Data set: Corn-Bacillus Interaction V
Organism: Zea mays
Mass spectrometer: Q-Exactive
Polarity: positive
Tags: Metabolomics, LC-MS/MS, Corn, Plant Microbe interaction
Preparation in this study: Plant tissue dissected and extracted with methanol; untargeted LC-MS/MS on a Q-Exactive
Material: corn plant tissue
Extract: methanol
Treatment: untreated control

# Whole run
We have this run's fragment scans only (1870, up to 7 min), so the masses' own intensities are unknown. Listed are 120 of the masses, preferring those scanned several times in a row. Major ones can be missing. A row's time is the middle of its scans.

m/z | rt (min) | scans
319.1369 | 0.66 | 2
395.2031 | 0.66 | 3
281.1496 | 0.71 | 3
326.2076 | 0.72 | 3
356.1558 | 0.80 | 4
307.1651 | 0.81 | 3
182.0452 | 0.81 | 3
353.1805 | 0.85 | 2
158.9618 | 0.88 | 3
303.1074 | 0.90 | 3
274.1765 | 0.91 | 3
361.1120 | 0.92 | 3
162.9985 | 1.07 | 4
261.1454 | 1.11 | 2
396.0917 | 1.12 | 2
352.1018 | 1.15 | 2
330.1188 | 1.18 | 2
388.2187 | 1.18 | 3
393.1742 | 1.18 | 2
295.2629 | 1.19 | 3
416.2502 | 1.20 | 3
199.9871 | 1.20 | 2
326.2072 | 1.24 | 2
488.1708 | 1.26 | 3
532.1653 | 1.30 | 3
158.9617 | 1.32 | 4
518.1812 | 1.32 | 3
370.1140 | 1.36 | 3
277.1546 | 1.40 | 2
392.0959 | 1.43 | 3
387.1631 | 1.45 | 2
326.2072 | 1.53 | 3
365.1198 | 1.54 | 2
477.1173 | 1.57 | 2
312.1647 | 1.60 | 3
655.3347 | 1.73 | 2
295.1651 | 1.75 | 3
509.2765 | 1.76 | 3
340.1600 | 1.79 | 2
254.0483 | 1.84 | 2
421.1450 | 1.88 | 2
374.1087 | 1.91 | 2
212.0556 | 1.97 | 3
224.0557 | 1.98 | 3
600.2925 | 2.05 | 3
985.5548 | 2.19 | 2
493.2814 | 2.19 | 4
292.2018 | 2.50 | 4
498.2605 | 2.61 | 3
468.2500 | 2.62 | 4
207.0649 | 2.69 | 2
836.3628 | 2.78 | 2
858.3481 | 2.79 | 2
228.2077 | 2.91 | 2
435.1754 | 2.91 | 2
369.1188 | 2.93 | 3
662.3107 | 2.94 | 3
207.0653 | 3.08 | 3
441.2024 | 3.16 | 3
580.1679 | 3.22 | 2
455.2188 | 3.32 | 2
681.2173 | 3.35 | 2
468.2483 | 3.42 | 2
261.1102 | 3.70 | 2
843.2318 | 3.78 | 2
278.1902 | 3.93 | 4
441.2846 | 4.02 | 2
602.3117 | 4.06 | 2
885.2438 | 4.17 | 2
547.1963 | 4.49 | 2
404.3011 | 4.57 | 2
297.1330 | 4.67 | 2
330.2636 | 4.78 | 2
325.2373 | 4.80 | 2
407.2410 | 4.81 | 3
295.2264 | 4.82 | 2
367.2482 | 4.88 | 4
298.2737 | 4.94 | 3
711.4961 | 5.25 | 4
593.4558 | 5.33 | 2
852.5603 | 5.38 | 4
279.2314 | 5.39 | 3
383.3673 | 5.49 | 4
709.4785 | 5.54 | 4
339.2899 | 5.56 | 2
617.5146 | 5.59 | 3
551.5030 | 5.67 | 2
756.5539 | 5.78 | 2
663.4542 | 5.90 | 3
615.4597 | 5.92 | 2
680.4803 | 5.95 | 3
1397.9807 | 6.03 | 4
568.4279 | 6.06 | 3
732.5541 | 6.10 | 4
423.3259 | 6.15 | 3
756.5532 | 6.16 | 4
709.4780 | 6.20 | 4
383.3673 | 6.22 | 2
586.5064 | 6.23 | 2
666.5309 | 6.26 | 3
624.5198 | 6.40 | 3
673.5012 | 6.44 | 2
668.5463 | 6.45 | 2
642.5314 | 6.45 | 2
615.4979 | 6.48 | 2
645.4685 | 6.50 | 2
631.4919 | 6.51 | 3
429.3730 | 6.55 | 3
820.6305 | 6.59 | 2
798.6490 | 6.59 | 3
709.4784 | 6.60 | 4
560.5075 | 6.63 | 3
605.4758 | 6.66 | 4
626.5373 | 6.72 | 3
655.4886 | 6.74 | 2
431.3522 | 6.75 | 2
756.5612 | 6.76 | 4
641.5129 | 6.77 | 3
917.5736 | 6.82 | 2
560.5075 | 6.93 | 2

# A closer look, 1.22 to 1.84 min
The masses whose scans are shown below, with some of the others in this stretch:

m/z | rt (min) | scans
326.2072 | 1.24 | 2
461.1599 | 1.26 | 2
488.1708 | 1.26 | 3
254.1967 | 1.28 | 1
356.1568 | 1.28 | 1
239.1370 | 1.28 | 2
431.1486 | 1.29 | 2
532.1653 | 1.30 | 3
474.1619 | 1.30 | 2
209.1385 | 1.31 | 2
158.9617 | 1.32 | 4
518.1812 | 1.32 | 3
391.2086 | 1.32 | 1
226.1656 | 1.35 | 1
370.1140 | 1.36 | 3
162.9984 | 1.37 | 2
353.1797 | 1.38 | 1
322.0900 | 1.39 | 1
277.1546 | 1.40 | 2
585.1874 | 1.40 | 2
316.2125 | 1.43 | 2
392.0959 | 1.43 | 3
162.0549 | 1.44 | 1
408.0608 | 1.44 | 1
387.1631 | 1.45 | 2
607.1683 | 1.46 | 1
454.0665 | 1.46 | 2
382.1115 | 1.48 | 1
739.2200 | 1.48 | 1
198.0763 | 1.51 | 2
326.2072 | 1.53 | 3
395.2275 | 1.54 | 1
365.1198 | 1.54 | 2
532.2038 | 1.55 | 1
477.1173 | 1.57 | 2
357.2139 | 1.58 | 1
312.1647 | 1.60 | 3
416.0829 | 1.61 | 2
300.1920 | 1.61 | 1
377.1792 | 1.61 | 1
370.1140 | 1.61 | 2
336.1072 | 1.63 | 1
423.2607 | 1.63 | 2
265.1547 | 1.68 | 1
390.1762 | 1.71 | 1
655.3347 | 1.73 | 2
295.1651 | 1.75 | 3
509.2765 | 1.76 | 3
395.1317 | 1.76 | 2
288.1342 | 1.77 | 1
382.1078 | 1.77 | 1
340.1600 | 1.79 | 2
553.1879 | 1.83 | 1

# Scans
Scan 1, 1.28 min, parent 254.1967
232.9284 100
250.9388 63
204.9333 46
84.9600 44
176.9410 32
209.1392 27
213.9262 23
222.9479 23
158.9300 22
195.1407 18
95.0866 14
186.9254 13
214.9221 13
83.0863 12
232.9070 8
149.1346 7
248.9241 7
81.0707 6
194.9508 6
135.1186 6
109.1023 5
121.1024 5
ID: Best ion formula, uncertain: C11H28NO5+. A better scan would help confirm this. Much of the strong signal is not assigned to this ion.

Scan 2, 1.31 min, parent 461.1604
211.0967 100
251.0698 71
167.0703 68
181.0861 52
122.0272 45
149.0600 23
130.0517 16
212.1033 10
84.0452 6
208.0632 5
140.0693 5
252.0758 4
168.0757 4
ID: The ion is C19H29N2O9S+. (p = 0.99). Class: Carboxylic acids and derivatives.
Annotated peaks: m/z 84.0452 C4H6NO+; m/z 122.0272 C3H8NO2S+; m/z 130.0517 C8H6N2+•; m/z 149.0600 C9H9O2+; m/z 167.0703 C9H11O3+; m/z 181.0861 C10H13O3+; m/z 211.0967 C11H15O4+; m/z 212.1033 C11H16O4+•

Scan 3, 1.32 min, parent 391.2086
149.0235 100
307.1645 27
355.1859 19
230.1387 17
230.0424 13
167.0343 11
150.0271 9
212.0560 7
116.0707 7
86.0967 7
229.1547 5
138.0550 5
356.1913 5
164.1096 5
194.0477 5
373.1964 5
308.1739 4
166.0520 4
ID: C17H31N2O8+; most likely C17H30N2O8 as [M+H]+. No structure assigned. (p = 0.89). Class: Carboxylic acids and derivatives. A better scan would help confirm this.
Candidates for C17H30N2O8 [M+H]+, with the chance of each: CC(C)CC(NCC(=O)C(O)C(O)C(O)CO)C(=O)N1CCCC1C(=O)O (in silico) 0.12; not listed 0.88
Annotated peaks: m/z 86.0967 C5H12N+; m/z 116.0707 C5H10NO2+; m/z 138.0550 C7H8NO2+; m/z 149.0235 C8H5O3+; m/z 167.0343 C8H7O4+; m/z 212.0560 C9H10NO5+; m/z 229.1547 C11H21N2O3+; m/z 230.0424 C9H10O7+•; m/z 230.1387 C11H20NO4+; m/z 307.1645 C16H23N2O4+; m/z 355.1859 C17H27N2O6+ (loss of 2 H2O); m/z 373.1964 C17H29N2O7+ (loss of H2O)

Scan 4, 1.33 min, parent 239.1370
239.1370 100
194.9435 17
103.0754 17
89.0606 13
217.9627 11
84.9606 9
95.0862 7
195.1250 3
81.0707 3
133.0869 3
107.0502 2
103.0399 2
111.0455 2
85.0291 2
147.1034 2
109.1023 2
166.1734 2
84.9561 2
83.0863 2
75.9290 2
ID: C10H20N2NaO3+; most likely C10H20N2O3 as [M+Na]+. No structure assigned. (p = 0.86). Class: Carboxylic acids and derivatives. Another ion of the same compound would help confirm this.
Annotated peaks: m/z 81.0707 C6H9+; m/z 83.0863 C6H11+; m/z 85.0291 C4H5O2+; m/z 89.0606 C4H9O2+; m/z 95.0862 C7H11+; m/z 103.0399 C4H7O3+; m/z 103.0754 C5H11O2+; m/z 107.0502 C7H7O+; m/z 109.1023 C8H13+; m/z 133.0869 C6H13O3+; m/z 147.1034 C10H13N+•; m/z 239.1370 C10H20N2NaO3+ precursor

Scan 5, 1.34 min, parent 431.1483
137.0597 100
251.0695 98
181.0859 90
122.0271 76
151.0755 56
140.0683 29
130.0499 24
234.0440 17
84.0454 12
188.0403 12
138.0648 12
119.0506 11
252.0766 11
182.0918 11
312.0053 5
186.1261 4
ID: C18H27N2O8S+; most likely C18H26N2O8S as [M+H]+. No structure assigned. (p = 0.99). Class: Carboxylic acids and derivatives.
Candidates for C18H26N2O8S [M+H]+, with the chance of each: COc1cc(C(CCO)SCC(NC(=O)CCC(N)C(=O)O)C(=O)O)ccc1O (in silico) 0.11; not listed 0.89
Annotated peaks: m/z 84.0454 C4H6NO+; m/z 122.0271 C3H8NO2S+; m/z 130.0499 C5H8NO3+; m/z 137.0597 C8H9O2+; m/z 151.0755 C9H11O2+; m/z 181.0859 C10H13O3+; m/z 188.0403 C3H10NO8+; m/z 234.0440 C8H12NO5S+

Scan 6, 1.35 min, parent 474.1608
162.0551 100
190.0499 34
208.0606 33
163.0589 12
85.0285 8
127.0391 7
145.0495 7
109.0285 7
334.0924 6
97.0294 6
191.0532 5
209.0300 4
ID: Best ion formula, uncertain: C20H28NO12+. (p = 0.66).
Annotated peaks: m/z 85.0285 C4H5O2+; m/z 97.0294 C5H5O2+; m/z 109.0285 C6H5O2+; m/z 127.0391 C6H7O3+; m/z 145.0495 C6H9O4+; m/z 162.0551 C9H8NO2+; m/z 190.0499 C10H8NO3+; m/z 208.0606 C10H10NO4+; m/z 209.0300 C6H9O8+

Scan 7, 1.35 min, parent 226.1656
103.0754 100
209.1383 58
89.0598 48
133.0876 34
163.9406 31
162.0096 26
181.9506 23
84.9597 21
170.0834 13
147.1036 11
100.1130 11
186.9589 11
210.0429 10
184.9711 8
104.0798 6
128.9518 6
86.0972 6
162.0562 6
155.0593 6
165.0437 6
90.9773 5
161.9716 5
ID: [M+NH4]+ of C9H20O5; best candidate, uncertain: COCCOCCOCCOCCO. (p = 0.63). Class: Organooxygen compounds.
Candidates for C9H20O5 [M+NH4]+, with the chance of each: COCCOCCOCCOCCO 0.63; not listed 0.37
Annotated peaks: m/z 89.0598 C4H9O2+; m/z 103.0754 C5H11O2+; m/z 209.1383 C9H21O5+ (loss of NH3)

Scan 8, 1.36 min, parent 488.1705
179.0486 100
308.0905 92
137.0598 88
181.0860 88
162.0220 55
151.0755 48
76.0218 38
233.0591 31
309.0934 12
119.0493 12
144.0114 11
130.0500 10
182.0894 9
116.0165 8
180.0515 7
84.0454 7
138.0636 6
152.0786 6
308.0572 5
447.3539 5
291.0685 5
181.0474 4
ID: C20H30N3O9S+; most likely C20H29N3O9S as [M+H]+. No structure assigned. (p = 0.99). Class: Carboxylic acids and derivatives.
Candidates for C20H29N3O9S [M+H]+, with the chance of each: COc1cc(C(CCO)SCC(NC(=O)CCC(N)C(=O)O)C(=O)NCC(=O)O)ccc1O (in silico) 0.18; COc1cc(CC(CO)SCC(NC(=O)CCC(N)C(=O)O)C(=O)NCC(=O)O)ccc1O 0.06; not listed 0.76
Annotated peaks: m/z 76.0218 C2H6NS+; m/z 84.0454 C4H6NO+; m/z 116.0165 C4H6NOS+; m/z 119.0493 C8H7O+; m/z 130.0500 C5H8NO3+; m/z 137.0598 C8H9O2+; m/z 144.0114 C5H6NO2S+; m/z 151.0755 C9H11O2+; m/z 162.0220 C5H8NO3S+; m/z 181.0860 C10H13O3+; m/z 291.0685 C15H15O4S+

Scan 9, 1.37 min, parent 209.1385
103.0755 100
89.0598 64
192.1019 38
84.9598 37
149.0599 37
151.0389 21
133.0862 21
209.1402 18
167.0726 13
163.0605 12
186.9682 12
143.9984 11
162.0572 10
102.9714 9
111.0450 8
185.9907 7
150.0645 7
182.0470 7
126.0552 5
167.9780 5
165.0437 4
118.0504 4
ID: Comes out with scan 7, and together they fit one molecule, C9H20O5, as [M+NH4]+ there and [M+H]+ here. [M+H]+ of C9H20O5; best candidate, uncertain: COCCOCCOCCOCCO. (p = 0.65). Class: Organooxygen compounds.
Candidates for C9H20O5 [M+H]+, with the chance of each: COCCOCCOCCOCCO 0.65; not listed 0.35
Annotated peaks: m/z 89.0598 C4H9O2+; m/z 103.0755 C5H11O2+; m/z 111.0450 C6H7O2+; m/z 133.0862 C6H13O3+ (loss of C3H8O2); m/z 209.1402 C9H21O5+ precursor

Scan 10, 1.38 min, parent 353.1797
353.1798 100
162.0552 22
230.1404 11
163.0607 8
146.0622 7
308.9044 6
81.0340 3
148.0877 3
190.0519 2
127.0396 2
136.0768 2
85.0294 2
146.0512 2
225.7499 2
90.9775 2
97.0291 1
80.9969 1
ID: Fragments with one fitting formula: 136.0768 C8H10NO+, 127.0396 C6H7O3+, 97.0291 C5H5O2+, 85.0294 C4H5O2+, 81.0340 C5H5O+. Formula: undetermined. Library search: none.

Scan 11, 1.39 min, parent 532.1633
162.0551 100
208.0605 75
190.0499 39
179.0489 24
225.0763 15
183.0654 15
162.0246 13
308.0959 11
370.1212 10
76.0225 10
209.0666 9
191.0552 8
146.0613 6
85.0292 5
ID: C22H30NO14+; most likely C22H29NO14 as [M+H]+. No structure assigned. (p = 0.78).
Annotated peaks: m/z 85.0292 C4H5O2+; m/z 162.0551 C9H8NO2+; m/z 179.0489 C13H7O+; m/z 183.0654 C9H11O4+; m/z 190.0499 C10H8NO3+; m/z 208.0605 C10H10NO4+; m/z 225.0763 C11H13O5+; m/z 308.0959 C11H18NO9+

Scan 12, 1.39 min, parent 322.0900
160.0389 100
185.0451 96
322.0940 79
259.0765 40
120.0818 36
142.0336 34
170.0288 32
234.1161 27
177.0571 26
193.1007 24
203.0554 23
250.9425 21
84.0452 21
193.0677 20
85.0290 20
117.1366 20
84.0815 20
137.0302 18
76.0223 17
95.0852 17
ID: Fragments with one fitting formula: 120.0818 C8H10N+, 95.0852 C7H11+, 85.0290 C4H5O2+, 84.0815 C5H10N+, 84.0452 C4H6NO+. Formula: undetermined. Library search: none.

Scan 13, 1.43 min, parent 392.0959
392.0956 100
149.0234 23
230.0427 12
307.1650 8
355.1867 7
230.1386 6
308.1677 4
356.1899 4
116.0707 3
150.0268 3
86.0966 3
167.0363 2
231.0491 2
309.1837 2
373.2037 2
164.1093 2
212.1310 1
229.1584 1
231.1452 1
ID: C16H19NNaO9+; most likely C16H19NO9 as [M+Na]+. No structure assigned. Another ion of the same compound would help confirm this. (p = 0.93).
Annotated peaks: m/z 86.0966 C5H12N+; m/z 116.0707 C5H10NO2+; m/z 149.0234 C8H5O3+; m/z 230.0427 C10H9NNaO4+; m/z 392.0956 C16H19NNaO9+ precursor

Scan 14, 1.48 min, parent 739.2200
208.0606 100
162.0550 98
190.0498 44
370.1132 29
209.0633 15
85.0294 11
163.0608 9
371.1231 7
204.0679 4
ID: Appears at about the same time as scan 13, and the two masses fit one molecule, C16H19NO9, as [M+Na]+ there and [2M+H]+ here. That would make the ion C32H39N2O18+.
Annotated peaks: m/z 85.0294 C4H5O2+; m/z 162.0550 C9H8NO2+; m/z 190.0498 C10H8NO3+; m/z 208.0606 C10H10NO4+; m/z 370.1132 C16H20NO9+; m/z 371.1231 C19H19N2O6+

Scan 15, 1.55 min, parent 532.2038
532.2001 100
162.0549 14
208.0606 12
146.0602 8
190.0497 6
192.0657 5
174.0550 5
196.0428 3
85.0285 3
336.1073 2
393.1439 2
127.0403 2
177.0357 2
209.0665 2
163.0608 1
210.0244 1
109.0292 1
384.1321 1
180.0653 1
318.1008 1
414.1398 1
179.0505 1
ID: Fragments with one fitting formula: 109.0292 C6H5O2+, 85.0285 C4H5O2+. Formula: undetermined. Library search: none.

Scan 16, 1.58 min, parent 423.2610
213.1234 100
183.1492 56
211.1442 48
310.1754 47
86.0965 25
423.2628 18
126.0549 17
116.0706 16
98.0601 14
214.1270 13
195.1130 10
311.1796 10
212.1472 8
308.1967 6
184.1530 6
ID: C21H35N4O5+; most likely C21H34N4O5 as [M+H]+. No structure assigned. (p = 0.99). Class: Polypeptides.
Candidates for C21H34N4O5 [M+H]+, with the chance of each: CC(C)CC(N)C(=O)N1CCCC1C(=O)N1CCCC1C(=O)N1CCCC1C(=O)O (in silico) 0.12; CCC(C)C(N)C(=O)N1CCCC1C(=O)N1CCCC1C(=O)N1CCCC1C(=O)O (in silico) 0.09; not listed 0.79
Annotated peaks: m/z 86.0965 C5H12N+; m/z 98.0601 C5H8NO+; m/z 116.0706 C5H10NO2+; m/z 126.0549 C6H8NO2+; m/z 183.1492 C10H19N2O+; m/z 195.1130 C10H15N2O2+; m/z 211.1442 C11H19N2O2+; m/z 213.1234 C10H17N2O3+; m/z 308.1967 C16H26N3O3+; m/z 310.1754 C15H24N3O4+; m/z 423.2628 C21H35N4O5+ precursor

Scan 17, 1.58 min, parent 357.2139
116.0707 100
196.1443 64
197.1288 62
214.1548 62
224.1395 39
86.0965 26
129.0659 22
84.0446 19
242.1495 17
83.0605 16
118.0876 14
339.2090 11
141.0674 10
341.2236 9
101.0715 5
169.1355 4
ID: C16H29N4O5+; most likely C16H28N4O5 as [M+H]+. No structure assigned. (p = 0.99). Class: Carboxylic acids and derivatives.
Candidates for C16H28N4O5 [M+H]+, with the chance of each: Gln-Leu-Pro, CC(C)CC(NC(=O)C(N)CCC(N)=O)C(=O)N1CCCC1C(=O)O 0.46; Gln-Ile-Pro, CCC(C)C(NC(=O)C(N)CCC(N)=O)C(=O)N1CCCC1C(=O)O 0.12; not listed 0.42
Annotated peaks: m/z 83.0605 C4H7N2+; m/z 84.0446 C4H6NO+; m/z 86.0965 C5H12N+; m/z 101.0715 C4H9N2O+; m/z 116.0707 C5H10NO2+; m/z 129.0659 C5H9N2O2+; m/z 196.1443 C10H18N3O+; m/z 197.1288 C10H17N2O2+; m/z 214.1548 C10H20N3O2+; m/z 224.1395 C11H18N3O2+; m/z 242.1495 C11H20N3O3+

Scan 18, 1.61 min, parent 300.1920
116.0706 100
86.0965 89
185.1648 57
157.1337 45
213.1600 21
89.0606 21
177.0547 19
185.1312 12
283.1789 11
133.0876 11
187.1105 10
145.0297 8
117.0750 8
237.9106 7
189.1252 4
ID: C14H26N3O4+; most likely C14H25N3O4 as [M+H]+. No structure assigned. (p = 0.94). Class: Carboxylic acids and derivatives.
Candidates for C14H25N3O4 [M+H]+, with the chance of each: Ala-Ile-Pro, CCC(C)C(NC(=O)C(C)N)C(=O)N1CCCC1C(=O)O 0.07; Leu-Ala-Pro, CC(C)CC(N)C(=O)NC(C)C(=O)N1CCCC1C(=O)O 0.07; Ala-Leu-Pro, CC(C)CC(NC(=O)C(C)N)C(=O)N1CCCC1C(=O)O 0.03; Ile-Ala-Pro, CCC(C)C(N)C(=O)NC(C)C(=O)N1CCCC1C(=O)O 0.03; not listed 0.80
Annotated peaks: m/z 86.0965 C5H12N+; m/z 116.0706 C5H10NO2+; m/z 157.1337 C8H17N2O+; m/z 185.1648 C10H21N2O+; m/z 213.1600 C11H21N2O2+ (loss of C3H5NO2)

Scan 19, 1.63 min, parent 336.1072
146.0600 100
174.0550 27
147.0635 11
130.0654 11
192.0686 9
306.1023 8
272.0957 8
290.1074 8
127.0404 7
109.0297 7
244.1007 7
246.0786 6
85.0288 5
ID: The ion is C16H18NO7+. A better scan would help confirm this. (p = 0.97).
Candidates for C16H19NO8 [M+H-H2O]+, with the chance of each: 2-oxindole-3-acetyl-glucose, O=C(CC1C(=O)Nc2ccccc21)OC1OC(CO)C(O)C(O)C1O 0.08; O=C(CC1C(=O)Nc2ccccc21)OCC1OC(O)C(O)C(O)C1O (in silico) 0.05; not listed 0.87
Annotated peaks: m/z 85.0288 C4H5O2+; m/z 130.0654 C9H8N+; m/z 146.0600 C9H8NO+; m/z 174.0550 C10H8NO2+

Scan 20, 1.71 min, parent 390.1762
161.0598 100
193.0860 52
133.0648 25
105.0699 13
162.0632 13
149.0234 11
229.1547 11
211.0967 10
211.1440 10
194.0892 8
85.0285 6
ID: Level 2: Syringin | C17H24O9 | [M+NH4]+ | COc1cc(C=CCO)cc(OC)c1OC1OC(CO)C(O)C(O)C1O A positional isomer or stereoisomer could give the same spectrum. Class: Organic oxygen compounds / Organooxygen compounds.
Annotated peaks: m/z 85.0285 C4H5O2+; m/z 105.0699 C8H9+; m/z 133.0648 C9H9O+; m/z 161.0598 C10H9O2+; m/z 193.0860 C11H13O3+; m/z 211.0967 C11H15O4+

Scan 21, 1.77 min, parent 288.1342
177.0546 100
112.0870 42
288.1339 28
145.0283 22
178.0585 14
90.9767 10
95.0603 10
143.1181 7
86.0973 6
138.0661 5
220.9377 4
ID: The ion is C15H18N3O3+. (p = 0.99).
Annotated peaks: m/z 86.0973 C5H12N+; m/z 95.0603 C5H7N2+; m/z 112.0870 C5H10N3+; m/z 138.0661 C6H8N3O+; m/z 145.0283 C9H5O2+; m/z 177.0546 C10H9O3+; m/z 288.1339 C15H18N3O3+ precursor

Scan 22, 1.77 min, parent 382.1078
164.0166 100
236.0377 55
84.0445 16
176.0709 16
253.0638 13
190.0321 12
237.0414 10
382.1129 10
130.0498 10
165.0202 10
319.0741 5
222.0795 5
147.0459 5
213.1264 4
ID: Best ion formula, uncertain: C16H20N3O6S+. (p = 0.50).
Annotated peaks: m/z 84.0445 C4H6NO+; m/z 130.0498 C5H8NO3+; m/z 164.0166 C8H6NOS+; m/z 176.0709 C10H10NO2+; m/z 190.0321 C10H8NOS+; m/z 222.0795 C8H16NO4S+; m/z 236.0377 C11H10NO3S+; m/z 253.0638 C11H13N2O3S+; m/z 319.0741 C15H15N2O4S+ (loss of CH5NO2)

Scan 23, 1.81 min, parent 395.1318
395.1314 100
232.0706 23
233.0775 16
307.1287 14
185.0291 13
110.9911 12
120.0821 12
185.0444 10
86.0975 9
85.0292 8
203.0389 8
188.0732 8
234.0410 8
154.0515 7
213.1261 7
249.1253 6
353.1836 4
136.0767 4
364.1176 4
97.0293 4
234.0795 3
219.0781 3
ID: Comes out with scan 20, and together they fit one molecule, C17H24O9, as [M+NH4]+ there and [M+Na]+ here. From this scan alone: Precursor loses C6H10O5 to 233.0775. Fragments with one fitting formula: 136.0767 C8H10NO+, 97.0293 C5H5O2+, 86.0975 C5H12N+, 85.0292 C4H5O2+. Formula: undetermined. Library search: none.

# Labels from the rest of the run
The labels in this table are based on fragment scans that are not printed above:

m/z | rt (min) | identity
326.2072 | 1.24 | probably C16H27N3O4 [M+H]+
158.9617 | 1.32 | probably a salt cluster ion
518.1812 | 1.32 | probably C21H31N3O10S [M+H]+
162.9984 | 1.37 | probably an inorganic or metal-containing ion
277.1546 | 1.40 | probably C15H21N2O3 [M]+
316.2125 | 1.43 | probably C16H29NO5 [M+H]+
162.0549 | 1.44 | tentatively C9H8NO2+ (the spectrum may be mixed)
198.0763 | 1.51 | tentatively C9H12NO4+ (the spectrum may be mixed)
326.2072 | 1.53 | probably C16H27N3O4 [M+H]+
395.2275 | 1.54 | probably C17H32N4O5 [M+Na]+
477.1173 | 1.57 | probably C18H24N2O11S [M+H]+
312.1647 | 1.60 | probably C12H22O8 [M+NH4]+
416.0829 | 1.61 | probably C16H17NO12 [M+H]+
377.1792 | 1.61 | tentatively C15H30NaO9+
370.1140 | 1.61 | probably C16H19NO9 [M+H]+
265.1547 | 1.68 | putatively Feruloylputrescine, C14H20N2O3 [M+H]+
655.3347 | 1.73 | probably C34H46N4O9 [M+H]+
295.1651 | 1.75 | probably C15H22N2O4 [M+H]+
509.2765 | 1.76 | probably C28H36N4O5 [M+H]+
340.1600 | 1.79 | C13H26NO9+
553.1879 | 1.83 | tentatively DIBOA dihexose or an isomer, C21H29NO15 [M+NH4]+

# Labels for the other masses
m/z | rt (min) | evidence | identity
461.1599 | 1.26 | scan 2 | C19H29N2O9S+
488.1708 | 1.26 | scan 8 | probably C20H29N3O9S [M+H]+
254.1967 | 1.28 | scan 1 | tentatively C11H28NO5+ (the spectrum may be mixed)
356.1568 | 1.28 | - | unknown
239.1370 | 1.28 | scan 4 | probably C10H20N2O3 [M+Na]+
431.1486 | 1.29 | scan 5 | probably C18H26N2O8S [M+H]+
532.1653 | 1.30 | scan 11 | probably C22H29NO14 [M+H]+
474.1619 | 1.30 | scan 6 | tentatively C20H28NO12+
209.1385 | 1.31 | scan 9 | tentatively COCCOCCOCCOCCO, C9H20O5 [M+H]+, usually a lab contaminant
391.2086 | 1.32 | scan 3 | probably C17H30N2O8 [M+H]+
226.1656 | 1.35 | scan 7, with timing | probably [M+NH4]+ of the molecule that gives 209.1385 (tentatively COCCOCCOCCOCCO), usually a lab contaminant
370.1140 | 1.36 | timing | probably [M+H]+ of the molecule that gives 392.0959 (C16H19NO9)
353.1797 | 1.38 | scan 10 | unknown
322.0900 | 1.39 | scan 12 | unknown
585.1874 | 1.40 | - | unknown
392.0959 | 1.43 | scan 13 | probably C16H19NO9 [M+Na]+
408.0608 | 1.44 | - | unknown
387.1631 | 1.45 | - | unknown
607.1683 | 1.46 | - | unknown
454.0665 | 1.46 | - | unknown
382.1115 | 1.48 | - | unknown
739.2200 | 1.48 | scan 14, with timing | probably [2M+H]+ of the molecule that gives 392.0959 (C16H19NO9)
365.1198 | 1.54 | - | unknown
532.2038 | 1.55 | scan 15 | unknown
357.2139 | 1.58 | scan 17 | probably C16H28N4O5 [M+H]+
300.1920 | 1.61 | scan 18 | probably C14H25N3O4 [M+H]+
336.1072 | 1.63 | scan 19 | probably C16H18NO7+
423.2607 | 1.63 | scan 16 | probably C21H34N4O5 [M+H]+
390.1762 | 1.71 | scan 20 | putatively Syringin or an isomer, C17H24O9 [M+NH4]+
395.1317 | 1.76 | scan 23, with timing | probably [M+Na]+ of the molecule that gives 390.1762 (putatively Syringin or an isomer)
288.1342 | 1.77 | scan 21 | C15H18N3O3+
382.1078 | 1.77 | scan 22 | tentatively C16H20N3O6S+

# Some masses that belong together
- At 1.31 min, 2 masses probably come from one molecule, tentatively COCCOCCOCCOCCO (C9H20O5), usually a lab contaminant: 209.1385 [M+H]+ and 226.1656 [M+NH4]+.
- At 1.43 min, 3 masses probably come from one molecule, C16H19NO9: 392.0959 [M+Na]+, 370.1140 [M+H]+ and 739.2200 [2M+H]+.
- At 1.71 min, 2 masses probably come from one molecule, putatively Syringin or an isomer (C17H24O9): 390.1762 [M+NH4]+ and 395.1317 [M+Na]+.